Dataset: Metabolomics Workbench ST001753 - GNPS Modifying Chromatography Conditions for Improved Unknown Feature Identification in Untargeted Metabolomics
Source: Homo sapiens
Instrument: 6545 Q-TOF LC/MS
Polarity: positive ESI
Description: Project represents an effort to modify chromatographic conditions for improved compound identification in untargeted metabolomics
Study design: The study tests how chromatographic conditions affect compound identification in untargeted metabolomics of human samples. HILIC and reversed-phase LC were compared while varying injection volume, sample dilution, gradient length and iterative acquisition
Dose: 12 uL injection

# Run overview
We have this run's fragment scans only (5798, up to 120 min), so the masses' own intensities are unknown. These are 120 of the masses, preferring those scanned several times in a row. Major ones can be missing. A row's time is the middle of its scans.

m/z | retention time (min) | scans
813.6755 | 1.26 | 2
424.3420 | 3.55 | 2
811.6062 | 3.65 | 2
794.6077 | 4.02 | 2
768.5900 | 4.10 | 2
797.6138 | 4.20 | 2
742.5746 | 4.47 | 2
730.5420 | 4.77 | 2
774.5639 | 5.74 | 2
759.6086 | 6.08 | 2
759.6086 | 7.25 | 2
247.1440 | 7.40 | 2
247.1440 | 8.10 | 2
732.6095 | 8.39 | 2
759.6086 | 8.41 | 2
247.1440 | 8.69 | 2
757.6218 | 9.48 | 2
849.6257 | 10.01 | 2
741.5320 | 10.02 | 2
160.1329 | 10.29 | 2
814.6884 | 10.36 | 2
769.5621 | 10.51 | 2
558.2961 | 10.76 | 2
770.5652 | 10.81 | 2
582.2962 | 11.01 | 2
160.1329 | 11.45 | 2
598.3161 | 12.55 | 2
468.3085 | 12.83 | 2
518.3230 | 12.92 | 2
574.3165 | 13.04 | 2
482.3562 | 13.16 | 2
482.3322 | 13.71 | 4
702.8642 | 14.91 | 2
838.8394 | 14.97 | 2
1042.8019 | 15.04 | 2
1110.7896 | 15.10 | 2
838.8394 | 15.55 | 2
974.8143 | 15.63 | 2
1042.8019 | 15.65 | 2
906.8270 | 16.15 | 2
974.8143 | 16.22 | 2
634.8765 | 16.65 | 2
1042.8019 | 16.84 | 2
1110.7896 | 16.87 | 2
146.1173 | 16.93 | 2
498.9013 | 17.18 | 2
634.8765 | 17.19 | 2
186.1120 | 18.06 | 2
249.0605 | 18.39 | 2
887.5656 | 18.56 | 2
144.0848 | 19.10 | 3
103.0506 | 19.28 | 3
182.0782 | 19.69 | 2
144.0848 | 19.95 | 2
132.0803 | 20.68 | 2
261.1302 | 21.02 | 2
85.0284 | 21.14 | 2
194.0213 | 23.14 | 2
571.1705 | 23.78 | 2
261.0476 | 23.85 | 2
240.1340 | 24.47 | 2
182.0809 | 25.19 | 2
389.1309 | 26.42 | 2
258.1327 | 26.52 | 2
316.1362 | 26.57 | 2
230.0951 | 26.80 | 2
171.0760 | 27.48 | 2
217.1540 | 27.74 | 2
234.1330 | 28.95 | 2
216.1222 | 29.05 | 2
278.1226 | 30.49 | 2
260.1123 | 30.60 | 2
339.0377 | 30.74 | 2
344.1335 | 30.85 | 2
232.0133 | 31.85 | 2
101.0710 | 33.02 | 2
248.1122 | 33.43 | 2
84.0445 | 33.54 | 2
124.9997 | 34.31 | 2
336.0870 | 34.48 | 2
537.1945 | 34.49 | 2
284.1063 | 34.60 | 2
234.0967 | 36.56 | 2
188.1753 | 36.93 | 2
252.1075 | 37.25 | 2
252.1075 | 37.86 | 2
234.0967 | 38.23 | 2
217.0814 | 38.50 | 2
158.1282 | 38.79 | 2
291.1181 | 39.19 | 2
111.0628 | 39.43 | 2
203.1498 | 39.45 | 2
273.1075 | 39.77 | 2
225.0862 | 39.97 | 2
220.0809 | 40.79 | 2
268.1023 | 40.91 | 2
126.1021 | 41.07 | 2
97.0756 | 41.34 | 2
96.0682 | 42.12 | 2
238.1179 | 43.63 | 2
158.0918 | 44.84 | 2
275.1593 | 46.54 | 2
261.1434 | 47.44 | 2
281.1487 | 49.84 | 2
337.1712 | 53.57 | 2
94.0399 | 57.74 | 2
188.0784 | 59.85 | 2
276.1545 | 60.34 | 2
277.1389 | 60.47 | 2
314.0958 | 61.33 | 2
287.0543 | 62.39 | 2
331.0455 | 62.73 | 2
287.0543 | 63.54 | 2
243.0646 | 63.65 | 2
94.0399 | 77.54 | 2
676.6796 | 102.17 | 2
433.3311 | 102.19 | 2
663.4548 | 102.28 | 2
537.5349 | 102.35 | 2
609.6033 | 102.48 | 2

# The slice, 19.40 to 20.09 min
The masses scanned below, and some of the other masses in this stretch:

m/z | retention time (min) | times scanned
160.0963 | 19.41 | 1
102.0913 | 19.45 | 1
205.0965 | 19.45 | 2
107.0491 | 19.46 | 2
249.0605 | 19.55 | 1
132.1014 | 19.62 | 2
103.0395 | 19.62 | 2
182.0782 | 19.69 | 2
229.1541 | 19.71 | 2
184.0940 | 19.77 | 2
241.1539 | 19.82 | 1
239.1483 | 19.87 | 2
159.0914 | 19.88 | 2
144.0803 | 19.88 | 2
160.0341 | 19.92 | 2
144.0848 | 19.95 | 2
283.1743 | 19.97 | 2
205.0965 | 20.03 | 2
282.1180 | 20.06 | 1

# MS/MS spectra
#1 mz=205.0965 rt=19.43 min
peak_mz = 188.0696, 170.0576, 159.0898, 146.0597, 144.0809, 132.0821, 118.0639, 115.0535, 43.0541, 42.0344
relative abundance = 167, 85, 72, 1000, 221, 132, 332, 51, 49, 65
[M+H]+, C11H12N2O2, NC(Cc1c[nH]c2ccccc12)C(=O)O, Tryptophan [level 2].
Assigned peaks:
m/z 115.0535 C9H7+ (loss of C2H6N2O2)
m/z 144.0809 C10H10N+ (loss of CH3NO2)
m/z 146.0597 C9H8NO+ (loss of C2H5NO)
m/z 188.0696 C11H10NO2+ (loss of NH3)

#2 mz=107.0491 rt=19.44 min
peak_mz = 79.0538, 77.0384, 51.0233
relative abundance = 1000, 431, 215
Ion formula probably C7H7O+. (p = 0.81).
Assigned peaks:
m/z 51.0233 C4H3+ (loss of C3H4O)
m/z 77.0384 C6H5+ (loss of CH2O)
m/z 79.0538 C6H7+ (loss of CO)

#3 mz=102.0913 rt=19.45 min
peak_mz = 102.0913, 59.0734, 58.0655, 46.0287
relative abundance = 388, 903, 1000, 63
The ion is C5H12NO+. Possibly formed in the source. (p = 1.00).
Assigned peaks:
m/z 46.0287 CH4NO+ (loss of C4H8)
m/z 58.0655 C3H8N+ (loss of C2H4O)
m/z 102.0913 precursor

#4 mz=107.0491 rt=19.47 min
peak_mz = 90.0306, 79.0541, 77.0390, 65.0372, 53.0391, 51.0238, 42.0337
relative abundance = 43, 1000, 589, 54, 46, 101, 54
The ion is C7H7O+. (p = 1.00).
Assigned peaks:
m/z 51.0238 C4H3+ (loss of C3H4O)
m/z 53.0391 C4H5+ (loss of C3H2O)
m/z 77.0390 C6H5+ (loss of CH2O)
m/z 79.0541 C6H7+ (loss of CO)

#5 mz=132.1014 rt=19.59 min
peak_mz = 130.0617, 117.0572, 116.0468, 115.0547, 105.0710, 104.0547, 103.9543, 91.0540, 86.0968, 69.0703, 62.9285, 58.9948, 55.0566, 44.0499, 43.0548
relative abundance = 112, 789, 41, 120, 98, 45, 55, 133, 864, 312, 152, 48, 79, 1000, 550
Likely Leucine, CC(C)CC(N)C(=O)O or a close isomer (C6H13NO2, [M+H]+). (p = 0.78). Likely class: Carboxylic acids and derivatives.
Assigned peaks:
m/z 43.0548 C3H7+ (loss of C3H7NO2)
m/z 44.0499 C2H6N+ (loss of C4H8O2)
m/z 69.0703 C5H9+ (loss of CH5NO2)
m/z 86.0968 C5H12N+ (loss of CH2O2)

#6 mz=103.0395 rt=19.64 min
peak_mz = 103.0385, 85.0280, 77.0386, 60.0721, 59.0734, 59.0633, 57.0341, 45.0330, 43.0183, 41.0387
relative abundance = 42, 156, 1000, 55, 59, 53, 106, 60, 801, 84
The ion is C4H7O3+. (p = 0.99).
Assigned peaks:
m/z 41.0387 C3H5+ (loss of CH2O3)
m/z 43.0183 C2H3O+ (loss of C2H4O2)
m/z 45.0330 C2H5O+ (loss of C2H2O2)
m/z 57.0341 C3H5O+ (loss of CH2O2)
m/z 85.0280 C4H5O2+ (loss of H2O)
m/z 103.0385 precursor

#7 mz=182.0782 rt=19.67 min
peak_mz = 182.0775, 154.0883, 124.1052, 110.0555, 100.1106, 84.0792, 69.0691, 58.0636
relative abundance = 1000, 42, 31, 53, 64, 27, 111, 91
Ion formula probably C7H13NNaO3+. This scan alone may not settle the call.

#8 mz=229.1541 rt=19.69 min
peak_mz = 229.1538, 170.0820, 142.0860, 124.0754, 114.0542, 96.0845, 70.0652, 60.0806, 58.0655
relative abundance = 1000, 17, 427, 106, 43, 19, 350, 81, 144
Tentatively Tmap, CC(C(=O)N1CCCC1C(=O)[O-])[N+](C)(C)C (C11H21N2O3, [M]+). (p = 0.70). Likely class: Carboxylic acids and derivatives.
Possible structures for C11H20N2O3 [M]+ (probability):
Tmap, CC(C(=O)N1CCCC1C(=O)[O-])[N+](C)(C)C: 0.70
none of these: 0.30
Assigned peaks:
m/z 58.0655 C3H8N+
m/z 60.0806 C3H10N+
m/z 70.0652 C4H8N+
m/z 114.0542 C5H8NO2+
m/z 124.0754 C7H10NO+
m/z 142.0860 C7H12NO2+ (loss of C4H9NO)
m/z 170.0820 C8H12NO3+ (loss of C3H9N)
m/z 229.1538 precursor

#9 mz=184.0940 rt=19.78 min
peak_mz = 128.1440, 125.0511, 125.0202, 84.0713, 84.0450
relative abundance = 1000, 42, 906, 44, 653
C7H15NNaO3+; most likely C7H15NO3 as [M+Na]+. No structure assigned. Another ion of the same compound would help confirm this. (p = 0.76).
Assigned peaks:
m/z 84.0450 C4H6NO+
m/z 125.0202 C4H6NaO3+ (loss of C3H9N)

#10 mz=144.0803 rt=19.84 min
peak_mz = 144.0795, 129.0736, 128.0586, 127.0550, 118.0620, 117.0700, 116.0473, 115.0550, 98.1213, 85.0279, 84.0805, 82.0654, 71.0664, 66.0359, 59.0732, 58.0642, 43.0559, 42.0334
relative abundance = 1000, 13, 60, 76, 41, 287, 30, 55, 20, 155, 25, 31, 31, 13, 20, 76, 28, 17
The ion is C10H10N+.

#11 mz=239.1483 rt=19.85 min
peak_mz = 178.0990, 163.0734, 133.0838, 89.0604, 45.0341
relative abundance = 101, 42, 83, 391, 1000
Likely pentaethylene glycol, OCCOCCOCCOCCOCCO or a close isomer (C10H22O6, [M+H]+). (p = 0.80).
Possible structures for C10H22O6 [M+H]+ (probability):
pentaethylene glycol, OCCOCCOCCOCCOCCO: 0.38
none of these: 0.62
Assigned peaks:
m/z 45.0341 C2H5O+
m/z 89.0604 C4H9O2+

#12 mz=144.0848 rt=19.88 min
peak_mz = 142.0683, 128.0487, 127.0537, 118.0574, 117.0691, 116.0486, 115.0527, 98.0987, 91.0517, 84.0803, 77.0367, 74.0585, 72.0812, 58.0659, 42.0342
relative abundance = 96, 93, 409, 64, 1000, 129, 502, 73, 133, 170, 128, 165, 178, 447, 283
Fragments with one fitting formula: 84.0803 C5H10N+, 72.0812 C4H10N+, 58.0659 C3H8N+, 42.0342 C2H4N+. Formula: undetermined. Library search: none.

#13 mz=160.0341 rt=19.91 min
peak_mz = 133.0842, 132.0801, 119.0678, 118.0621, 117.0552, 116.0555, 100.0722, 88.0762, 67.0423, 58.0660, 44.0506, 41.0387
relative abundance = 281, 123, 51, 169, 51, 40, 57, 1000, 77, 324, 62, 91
Formula: undetermined. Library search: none.

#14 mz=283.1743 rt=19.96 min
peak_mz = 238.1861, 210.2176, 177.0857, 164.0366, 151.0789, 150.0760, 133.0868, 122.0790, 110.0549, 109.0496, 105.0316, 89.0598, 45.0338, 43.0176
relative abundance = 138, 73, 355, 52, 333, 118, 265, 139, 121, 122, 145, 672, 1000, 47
Likely Hexaethylene glycol, OCCOCCOCCOCCOCCOCCO (C12H26O7, [M+H]+). This scan alone may not settle the call. (p = 0.74).
Possible structures for C12H26O7 [M+H]+ (probability):
Hexaethylene glycol, OCCOCCOCCOCCOCCOCCO: 0.74
none of these: 0.26
Assigned peaks:
m/z 43.0176 C2H3O+
m/z 45.0338 C2H5O+
m/z 89.0598 C4H9O2+
m/z 109.0496 C3H9O4+
m/z 133.0868 C6H13O3+

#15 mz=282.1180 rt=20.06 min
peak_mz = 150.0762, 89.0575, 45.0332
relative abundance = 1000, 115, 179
Neutral losses: C5H8O4 to 150.0762. Fragments with one fitting formula: 45.0332 C2H5O+. Tentative formulas, best first: C10H20NO8+, score 0.26. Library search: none.

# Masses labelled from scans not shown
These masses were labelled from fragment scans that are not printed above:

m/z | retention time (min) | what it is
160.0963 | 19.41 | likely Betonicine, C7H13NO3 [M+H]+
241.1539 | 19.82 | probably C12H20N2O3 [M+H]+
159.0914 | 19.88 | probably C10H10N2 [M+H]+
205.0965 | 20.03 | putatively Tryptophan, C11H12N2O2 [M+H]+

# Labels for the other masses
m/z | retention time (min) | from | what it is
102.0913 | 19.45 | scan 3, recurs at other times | C5H12NO+ (perhaps background, or a peak's tail)
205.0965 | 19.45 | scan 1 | putatively Tryptophan, C11H12N2O2 [M+H]+
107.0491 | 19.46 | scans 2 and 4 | tentatively C7H7O+
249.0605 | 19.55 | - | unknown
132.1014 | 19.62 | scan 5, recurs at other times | likely Leucine or an isomer, C6H13NO2 [M+H]+ (perhaps background, or a peak's tail)
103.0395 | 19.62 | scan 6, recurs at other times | C4H7O3+ (perhaps background, or a peak's tail)
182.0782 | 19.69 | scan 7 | tentatively C7H13NNaO3+
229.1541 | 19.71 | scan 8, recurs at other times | tentatively Tmap, C11H21N2O3 [M]+ (perhaps background, or a peak's tail)
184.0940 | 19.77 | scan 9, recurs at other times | probably C7H15NO3 [M+Na]+ (perhaps background, or a peak's tail)
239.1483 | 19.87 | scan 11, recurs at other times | likely pentaethylene glycol or an isomer, C10H22O6 [M+H]+, usually a lab contaminant (perhaps background, or a peak's tail)
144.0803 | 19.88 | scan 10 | probably C10H10N+
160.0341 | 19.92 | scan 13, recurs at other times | unknown (perhaps background, or a peak's tail)
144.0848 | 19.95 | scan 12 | unknown
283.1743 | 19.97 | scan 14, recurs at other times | likely Hexaethylene glycol, C12H26O7 [M+H]+, usually a lab contaminant (perhaps background, or a peak's tail)
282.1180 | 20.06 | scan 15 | unknown